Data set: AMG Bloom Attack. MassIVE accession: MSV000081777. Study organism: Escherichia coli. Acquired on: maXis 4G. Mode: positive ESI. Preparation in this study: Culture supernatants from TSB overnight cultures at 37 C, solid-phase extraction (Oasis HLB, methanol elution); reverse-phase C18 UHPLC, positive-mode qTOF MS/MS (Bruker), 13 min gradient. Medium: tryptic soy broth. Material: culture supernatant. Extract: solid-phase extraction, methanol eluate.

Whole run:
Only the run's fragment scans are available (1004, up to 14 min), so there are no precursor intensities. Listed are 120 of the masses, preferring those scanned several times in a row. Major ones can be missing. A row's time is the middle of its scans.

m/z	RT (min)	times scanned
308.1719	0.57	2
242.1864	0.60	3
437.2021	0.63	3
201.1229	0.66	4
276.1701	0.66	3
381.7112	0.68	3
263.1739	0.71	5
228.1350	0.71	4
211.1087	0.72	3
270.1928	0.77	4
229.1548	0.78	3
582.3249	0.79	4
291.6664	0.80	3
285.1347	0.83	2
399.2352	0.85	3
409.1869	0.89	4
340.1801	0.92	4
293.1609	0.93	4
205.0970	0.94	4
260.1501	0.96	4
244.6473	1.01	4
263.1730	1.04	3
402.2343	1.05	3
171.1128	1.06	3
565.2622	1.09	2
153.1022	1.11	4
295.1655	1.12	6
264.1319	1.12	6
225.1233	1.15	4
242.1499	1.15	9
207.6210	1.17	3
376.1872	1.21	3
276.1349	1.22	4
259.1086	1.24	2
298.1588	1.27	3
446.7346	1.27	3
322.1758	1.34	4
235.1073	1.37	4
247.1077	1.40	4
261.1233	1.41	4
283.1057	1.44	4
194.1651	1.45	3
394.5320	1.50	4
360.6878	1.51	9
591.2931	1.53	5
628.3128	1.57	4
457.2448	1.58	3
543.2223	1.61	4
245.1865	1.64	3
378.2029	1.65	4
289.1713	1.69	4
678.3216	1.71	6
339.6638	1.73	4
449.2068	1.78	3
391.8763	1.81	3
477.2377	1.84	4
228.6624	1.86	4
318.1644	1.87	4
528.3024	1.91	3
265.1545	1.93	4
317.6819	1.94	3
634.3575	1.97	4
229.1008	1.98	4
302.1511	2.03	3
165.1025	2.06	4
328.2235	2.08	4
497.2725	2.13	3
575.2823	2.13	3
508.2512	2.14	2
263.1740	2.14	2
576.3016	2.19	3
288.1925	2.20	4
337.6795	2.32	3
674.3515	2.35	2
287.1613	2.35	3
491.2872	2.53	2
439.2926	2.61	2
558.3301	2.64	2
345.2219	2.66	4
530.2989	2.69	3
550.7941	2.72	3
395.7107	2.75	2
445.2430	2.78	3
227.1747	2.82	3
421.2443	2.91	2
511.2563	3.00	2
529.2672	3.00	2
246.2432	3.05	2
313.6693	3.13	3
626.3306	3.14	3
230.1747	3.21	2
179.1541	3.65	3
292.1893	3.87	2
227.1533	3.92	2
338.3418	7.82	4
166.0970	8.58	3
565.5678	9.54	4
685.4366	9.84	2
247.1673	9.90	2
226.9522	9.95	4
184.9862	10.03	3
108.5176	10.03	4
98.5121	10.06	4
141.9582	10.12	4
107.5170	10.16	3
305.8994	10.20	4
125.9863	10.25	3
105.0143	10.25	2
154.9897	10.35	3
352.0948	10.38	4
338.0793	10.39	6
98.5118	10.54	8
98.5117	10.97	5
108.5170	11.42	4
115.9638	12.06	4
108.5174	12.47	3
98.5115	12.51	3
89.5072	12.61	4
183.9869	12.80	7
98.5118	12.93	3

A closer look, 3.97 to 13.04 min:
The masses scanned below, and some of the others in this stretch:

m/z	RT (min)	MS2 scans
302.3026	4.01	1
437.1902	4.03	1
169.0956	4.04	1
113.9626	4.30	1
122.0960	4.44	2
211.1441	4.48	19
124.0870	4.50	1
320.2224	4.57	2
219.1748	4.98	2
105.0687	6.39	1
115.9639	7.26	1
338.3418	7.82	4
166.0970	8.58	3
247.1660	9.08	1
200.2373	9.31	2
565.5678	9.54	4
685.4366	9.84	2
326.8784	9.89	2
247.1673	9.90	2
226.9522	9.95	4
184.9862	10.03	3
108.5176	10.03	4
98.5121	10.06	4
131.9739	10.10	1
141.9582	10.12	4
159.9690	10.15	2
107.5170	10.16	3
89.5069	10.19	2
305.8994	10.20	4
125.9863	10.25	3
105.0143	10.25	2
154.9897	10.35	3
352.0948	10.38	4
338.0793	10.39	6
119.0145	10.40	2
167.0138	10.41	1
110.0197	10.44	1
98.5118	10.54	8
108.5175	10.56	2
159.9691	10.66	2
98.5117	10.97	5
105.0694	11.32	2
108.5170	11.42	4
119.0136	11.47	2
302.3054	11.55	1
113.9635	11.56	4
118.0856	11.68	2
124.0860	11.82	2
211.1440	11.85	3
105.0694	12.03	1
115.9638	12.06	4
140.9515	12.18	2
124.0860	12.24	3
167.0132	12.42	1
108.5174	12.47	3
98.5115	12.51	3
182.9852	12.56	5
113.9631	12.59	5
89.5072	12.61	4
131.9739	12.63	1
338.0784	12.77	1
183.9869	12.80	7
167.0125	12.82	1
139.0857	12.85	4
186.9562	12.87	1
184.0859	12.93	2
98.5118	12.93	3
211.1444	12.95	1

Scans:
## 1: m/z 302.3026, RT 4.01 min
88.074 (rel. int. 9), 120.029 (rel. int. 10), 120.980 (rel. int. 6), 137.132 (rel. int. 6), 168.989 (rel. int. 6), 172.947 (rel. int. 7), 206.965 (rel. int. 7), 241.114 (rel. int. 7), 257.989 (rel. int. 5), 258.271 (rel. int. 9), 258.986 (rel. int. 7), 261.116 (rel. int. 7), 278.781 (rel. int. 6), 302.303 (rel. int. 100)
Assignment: Ion formula C18H40NO2+; adduct and structure open. This scan alone may not settle the call.

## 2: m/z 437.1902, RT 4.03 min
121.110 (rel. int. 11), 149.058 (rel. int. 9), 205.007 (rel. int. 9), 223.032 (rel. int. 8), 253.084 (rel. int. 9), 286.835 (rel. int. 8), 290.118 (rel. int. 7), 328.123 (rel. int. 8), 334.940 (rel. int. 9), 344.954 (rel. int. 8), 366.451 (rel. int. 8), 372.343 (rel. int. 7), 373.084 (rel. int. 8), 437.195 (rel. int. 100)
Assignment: Ion formula probably C24H30NaO6+. Another ion of the same compound would help confirm this.

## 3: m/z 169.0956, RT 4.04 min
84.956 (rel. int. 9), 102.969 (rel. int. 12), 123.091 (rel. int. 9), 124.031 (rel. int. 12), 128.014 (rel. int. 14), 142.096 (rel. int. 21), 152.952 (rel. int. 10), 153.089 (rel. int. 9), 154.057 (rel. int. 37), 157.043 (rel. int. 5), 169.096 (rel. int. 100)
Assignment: Ion formula probably C8H13N2O2+. This scan alone may not settle the call.

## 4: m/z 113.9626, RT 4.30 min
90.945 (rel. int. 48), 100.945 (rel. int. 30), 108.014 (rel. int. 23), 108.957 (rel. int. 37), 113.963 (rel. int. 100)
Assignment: Reads as iron adduct ion (FeC2H4NO+). This scan alone may not settle the call. (p = 0.91)

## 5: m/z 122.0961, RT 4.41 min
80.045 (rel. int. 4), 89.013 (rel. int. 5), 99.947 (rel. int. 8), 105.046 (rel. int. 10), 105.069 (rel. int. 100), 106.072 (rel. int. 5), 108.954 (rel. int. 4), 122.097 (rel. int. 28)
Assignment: Ion formula C8H12N+; adduct and structure open. (p = 0.97). Likely class: Benzene and substituted derivatives. This scan alone may not settle the call.
Peak assignments: m/z 105.069 C8H9+ (NH3 lost) | m/z 122.097 C8H12N+ precursor

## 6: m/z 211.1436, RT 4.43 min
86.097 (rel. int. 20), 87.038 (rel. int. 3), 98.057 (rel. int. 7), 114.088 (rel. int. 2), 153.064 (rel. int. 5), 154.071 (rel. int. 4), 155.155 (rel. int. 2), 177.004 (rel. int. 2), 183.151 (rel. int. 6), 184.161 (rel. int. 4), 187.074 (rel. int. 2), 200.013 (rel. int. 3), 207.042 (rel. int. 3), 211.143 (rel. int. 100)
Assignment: Tentatively Cyclo(proline-leucine), CC(C)CC1NC(=O)C2CCCN2C1=O or a related isomer (C11H18N2O2, [M+H]+). (p = 0.55). Likely class: Carboxylic acids and derivatives.
Peak assignments: m/z 86.097 C5H12N+ | m/z 153.064 C7H9N2O2+ (C4H10 lost) | m/z 155.155 C9H19N2+ (C2O2 lost) | m/z 183.151 C10H19N2O+ (CO lost) | m/z 211.143 C11H19N2O2+ precursor
Ranked candidates for C11H18N2O2 [M+H]+: Cyclo(proline-leucine), CC(C)CC1NC(=O)C2CCCN2C1=O, p=0.34 | CCCCC1NC(=O)C2CCCN2C1=O, p=0.04 | other, p=0.62

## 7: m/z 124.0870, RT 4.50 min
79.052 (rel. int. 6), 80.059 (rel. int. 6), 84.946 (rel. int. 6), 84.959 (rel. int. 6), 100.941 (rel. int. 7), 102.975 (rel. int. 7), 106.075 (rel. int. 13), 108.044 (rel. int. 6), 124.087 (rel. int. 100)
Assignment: Ion formula probably C6H10N3+. This scan alone may not settle the call.

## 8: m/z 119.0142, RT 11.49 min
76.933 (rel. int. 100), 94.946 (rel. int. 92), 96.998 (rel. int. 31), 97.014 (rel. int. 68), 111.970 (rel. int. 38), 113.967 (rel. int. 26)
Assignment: Likely inorganic or metal-containing ion. (p = 0.80)

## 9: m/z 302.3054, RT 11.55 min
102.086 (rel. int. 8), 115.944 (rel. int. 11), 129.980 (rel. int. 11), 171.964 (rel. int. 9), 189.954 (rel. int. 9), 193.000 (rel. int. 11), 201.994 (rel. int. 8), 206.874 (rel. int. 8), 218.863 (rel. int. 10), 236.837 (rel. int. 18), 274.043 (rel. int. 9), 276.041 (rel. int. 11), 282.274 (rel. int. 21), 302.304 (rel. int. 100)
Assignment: Ion formula probably C18H40NO2+.

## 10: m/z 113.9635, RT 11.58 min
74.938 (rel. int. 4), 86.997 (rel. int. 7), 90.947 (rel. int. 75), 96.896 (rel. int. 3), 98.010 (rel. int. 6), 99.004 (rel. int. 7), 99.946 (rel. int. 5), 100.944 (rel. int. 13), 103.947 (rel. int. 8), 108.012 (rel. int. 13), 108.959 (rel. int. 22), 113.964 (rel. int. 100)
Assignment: Likely inorganic or metal-containing ion. (p = 0.80)

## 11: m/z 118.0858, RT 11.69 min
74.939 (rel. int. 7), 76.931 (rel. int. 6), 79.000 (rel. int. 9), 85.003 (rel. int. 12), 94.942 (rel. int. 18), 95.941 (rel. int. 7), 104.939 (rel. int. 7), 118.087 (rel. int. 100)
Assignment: Ion formula probably C5H12NO2+. This scan alone may not settle the call.

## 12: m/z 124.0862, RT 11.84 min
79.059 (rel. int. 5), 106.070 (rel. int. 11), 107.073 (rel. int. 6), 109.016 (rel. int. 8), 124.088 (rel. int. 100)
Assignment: Ion formula C6H10N3+; adduct and structure open. This scan alone may not settle the call.

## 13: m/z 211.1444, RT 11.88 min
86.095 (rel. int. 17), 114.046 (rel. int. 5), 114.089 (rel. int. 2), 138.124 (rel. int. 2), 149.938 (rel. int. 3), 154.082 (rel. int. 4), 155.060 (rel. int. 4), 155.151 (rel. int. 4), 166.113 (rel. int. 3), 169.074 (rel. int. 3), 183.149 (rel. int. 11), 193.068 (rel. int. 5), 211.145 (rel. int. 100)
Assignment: C11H19N2O2+; most likely C11H18N2O2 as [M+H]+. No structure assigned. (p = 0.87). Likely class: Carboxylic acids and derivatives.
Peak assignments: m/z 86.095 C5H12N+ | m/z 183.149 C10H19N2O+ (CO lost) | m/z 211.145 C11H19N2O2+ precursor
Ranked candidates for C11H18N2O2 [M+H]+: Cyclo(proline-leucine), CC(C)CC1NC(=O)C2CCCN2C1=O, p=0.23 | other, p=0.77

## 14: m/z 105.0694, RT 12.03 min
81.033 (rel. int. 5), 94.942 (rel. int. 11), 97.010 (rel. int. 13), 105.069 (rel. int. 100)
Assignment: Ion formula probably C8H9+. This scan alone may not settle the call.

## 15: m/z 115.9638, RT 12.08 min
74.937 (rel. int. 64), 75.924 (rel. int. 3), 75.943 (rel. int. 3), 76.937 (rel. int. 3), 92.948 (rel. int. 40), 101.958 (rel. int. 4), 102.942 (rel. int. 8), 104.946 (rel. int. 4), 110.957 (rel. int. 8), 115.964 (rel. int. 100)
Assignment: Likely inorganic or metal-containing ion. (p = 0.80)

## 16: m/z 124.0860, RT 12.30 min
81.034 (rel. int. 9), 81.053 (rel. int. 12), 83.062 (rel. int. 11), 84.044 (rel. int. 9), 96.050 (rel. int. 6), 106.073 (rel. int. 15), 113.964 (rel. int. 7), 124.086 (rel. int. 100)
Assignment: Ion formula C6H10N3+; adduct and structure open. This scan alone may not settle the call.

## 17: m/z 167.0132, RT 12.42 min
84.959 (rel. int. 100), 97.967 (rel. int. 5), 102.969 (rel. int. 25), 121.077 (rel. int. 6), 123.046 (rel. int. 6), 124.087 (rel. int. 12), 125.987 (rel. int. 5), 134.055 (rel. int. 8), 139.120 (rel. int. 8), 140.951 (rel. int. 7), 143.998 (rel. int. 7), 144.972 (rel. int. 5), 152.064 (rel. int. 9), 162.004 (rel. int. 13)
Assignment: Reads as calcium adduct ion (CaC5H7N2O2+). (p = 0.89)

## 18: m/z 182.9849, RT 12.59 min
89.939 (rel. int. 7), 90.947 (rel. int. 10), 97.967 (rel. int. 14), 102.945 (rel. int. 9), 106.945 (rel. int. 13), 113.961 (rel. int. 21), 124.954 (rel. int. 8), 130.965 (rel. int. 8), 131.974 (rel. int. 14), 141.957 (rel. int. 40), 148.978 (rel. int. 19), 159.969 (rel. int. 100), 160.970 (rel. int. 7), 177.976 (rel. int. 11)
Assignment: Likely inorganic or metal-containing ion. (p = 0.80)

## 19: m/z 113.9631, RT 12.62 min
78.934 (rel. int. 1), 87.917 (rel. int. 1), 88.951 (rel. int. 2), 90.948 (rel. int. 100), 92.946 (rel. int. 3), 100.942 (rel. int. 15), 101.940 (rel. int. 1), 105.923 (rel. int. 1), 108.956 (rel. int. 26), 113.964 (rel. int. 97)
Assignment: Likely inorganic or metal-containing ion. (p = 0.80)

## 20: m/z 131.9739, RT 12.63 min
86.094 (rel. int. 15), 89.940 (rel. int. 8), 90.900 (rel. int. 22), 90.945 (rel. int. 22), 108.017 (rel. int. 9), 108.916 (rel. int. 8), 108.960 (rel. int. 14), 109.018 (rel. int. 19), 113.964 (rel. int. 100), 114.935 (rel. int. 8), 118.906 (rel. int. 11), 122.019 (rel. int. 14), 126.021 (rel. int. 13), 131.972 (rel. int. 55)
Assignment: Reads as iron adduct ion (FeC2H6NO2+). This scan alone may not settle the call. (p = 0.94)

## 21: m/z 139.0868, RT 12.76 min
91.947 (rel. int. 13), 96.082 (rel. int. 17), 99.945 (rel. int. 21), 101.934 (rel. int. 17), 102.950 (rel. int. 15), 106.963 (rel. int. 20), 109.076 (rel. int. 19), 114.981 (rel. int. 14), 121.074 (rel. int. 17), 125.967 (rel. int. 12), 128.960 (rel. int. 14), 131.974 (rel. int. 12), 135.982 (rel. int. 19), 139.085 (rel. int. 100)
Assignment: Ion formula C7H11N2O+; adduct and structure open. This scan alone may not settle the call. Much of the strong signal is not assigned to this ion.

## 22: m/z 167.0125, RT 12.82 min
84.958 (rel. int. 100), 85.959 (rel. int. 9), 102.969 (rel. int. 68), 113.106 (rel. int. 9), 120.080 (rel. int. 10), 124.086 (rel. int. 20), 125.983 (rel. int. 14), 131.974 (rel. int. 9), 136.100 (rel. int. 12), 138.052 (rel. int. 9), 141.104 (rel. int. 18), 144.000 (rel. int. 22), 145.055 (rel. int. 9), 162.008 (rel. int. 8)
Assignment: Reads as calcium adduct ion (CaC5H7N2O2+). This scan alone may not settle the call. (p = 0.87)

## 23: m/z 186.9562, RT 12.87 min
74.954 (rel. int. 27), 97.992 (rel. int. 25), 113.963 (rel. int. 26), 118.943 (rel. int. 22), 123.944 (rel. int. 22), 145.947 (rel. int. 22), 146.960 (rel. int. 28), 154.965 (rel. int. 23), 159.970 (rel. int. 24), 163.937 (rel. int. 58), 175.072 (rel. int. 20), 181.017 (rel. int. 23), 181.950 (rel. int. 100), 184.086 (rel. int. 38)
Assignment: Likely inorganic or metal-containing ion. This scan alone may not settle the call. (p = 0.78)

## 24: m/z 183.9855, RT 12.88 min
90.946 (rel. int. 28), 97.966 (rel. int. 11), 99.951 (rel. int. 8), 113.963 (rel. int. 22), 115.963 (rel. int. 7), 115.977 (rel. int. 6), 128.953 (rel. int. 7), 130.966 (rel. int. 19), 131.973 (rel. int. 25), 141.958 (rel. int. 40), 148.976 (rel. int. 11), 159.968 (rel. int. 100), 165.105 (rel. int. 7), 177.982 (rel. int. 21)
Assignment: Likely inorganic or metal-containing ion. (p = 0.80)

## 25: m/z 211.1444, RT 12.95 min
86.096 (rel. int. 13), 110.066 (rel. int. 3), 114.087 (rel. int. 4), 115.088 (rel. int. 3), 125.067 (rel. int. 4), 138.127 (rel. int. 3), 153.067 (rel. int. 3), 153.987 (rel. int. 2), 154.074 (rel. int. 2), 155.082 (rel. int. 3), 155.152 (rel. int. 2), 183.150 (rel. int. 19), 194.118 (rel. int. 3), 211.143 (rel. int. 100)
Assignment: Tentatively Cyclo(proline-leucine), CC(C)CC1NC(=O)C2CCCN2C1=O or a related isomer (C11H18N2O2, [M+H]+). (p = 0.57). Likely class: Carboxylic acids and derivatives.
Peak assignments: m/z 86.096 C5H12N+ | m/z 138.127 C9H16N+ (C2H3NO2 lost) | m/z 153.067 C7H9N2O2+ (C4H10 lost) | m/z 155.082 C7H11N2O2+ (C4H8 lost) | m/z 183.150 C10H19N2O+ (CO lost) | m/z 194.118 C11H16NO2+ (NH3 lost) | m/z 211.143 C11H19N2O2+ precursor

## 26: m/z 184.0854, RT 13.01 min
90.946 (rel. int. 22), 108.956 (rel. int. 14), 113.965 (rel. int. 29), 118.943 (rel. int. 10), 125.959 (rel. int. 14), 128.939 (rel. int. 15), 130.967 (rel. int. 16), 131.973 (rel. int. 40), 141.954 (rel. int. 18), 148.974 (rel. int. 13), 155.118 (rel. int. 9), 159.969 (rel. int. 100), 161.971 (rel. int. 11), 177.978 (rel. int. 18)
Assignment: Likely inorganic or metal-containing ion. (p = 0.80)

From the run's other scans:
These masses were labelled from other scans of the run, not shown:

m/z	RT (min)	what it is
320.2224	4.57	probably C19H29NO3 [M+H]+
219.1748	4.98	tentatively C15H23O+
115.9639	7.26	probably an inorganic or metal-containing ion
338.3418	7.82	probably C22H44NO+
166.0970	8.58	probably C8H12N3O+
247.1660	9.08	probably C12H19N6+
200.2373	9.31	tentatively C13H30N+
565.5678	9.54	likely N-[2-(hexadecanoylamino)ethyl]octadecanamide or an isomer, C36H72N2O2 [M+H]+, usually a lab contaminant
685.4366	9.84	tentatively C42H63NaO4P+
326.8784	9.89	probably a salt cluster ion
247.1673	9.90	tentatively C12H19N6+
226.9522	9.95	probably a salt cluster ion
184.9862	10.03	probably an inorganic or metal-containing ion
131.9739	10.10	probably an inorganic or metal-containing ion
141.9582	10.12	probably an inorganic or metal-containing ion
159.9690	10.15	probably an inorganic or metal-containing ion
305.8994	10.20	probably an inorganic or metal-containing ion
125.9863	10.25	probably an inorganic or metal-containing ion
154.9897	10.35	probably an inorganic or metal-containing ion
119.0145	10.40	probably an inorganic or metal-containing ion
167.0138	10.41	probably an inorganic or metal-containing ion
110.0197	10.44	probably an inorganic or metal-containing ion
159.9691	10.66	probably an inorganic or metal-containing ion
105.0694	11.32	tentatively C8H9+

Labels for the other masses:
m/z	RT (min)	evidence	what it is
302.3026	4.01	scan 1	probably C18H40NO2+
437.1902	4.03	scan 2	tentatively C24H30NaO6+
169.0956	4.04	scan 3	tentatively C8H13N2O2+
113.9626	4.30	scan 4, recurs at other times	probably an iron adduct ion (perhaps background, or a peak's tail)
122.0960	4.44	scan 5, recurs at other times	probably C8H12N+ (perhaps background, or a peak's tail)
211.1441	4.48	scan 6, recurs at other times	tentatively Cyclo(proline-leucine) or an isomer, C11H18N2O2 [M+H]+ (perhaps background, or a peak's tail)
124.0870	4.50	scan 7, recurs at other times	tentatively C6H10N3+ (perhaps background, or a peak's tail)
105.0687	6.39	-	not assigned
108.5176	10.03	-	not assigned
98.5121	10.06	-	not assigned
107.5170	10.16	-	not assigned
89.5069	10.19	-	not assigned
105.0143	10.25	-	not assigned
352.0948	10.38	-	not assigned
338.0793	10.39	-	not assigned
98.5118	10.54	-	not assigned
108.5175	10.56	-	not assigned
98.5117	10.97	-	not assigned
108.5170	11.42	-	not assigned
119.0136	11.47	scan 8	probably an inorganic or metal-containing ion
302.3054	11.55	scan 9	tentatively C18H40NO2+
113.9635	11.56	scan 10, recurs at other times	probably an inorganic or metal-containing ion (perhaps background, or a peak's tail)
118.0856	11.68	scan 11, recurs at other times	tentatively C5H12NO2+ (perhaps background, or a peak's tail)
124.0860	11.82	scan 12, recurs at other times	probably C6H10N3+ (perhaps background, or a peak's tail)
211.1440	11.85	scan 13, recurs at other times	probably C11H18N2O2 [M+H]+ (perhaps background, or a peak's tail)
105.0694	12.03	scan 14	tentatively C8H9+
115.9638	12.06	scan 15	probably an inorganic or metal-containing ion
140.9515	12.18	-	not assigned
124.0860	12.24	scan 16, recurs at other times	probably C6H10N3+ (perhaps background, or a peak's tail)
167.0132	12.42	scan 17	probably a calcium adduct ion
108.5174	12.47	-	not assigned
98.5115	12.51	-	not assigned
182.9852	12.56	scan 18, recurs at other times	probably an inorganic or metal-containing ion (perhaps background, or a peak's tail)
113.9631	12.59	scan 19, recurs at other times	probably an inorganic or metal-containing ion (perhaps background, or a peak's tail)
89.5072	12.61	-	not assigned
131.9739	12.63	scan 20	probably an iron adduct ion
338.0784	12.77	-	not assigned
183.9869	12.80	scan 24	probably an inorganic or metal-containing ion
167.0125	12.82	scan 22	probably a calcium adduct ion
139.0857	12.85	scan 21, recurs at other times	probably C7H11N2O+ (the spectrum may be mixed) (perhaps background, or a peak's tail)
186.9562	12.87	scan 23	probably an inorganic or metal-containing ion
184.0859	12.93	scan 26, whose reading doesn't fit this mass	not assigned
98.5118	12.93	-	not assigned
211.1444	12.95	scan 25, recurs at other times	tentatively Cyclo(proline-leucine) or an isomer, C11H18N2O2 [M+H]+ (perhaps background, or a peak's tail)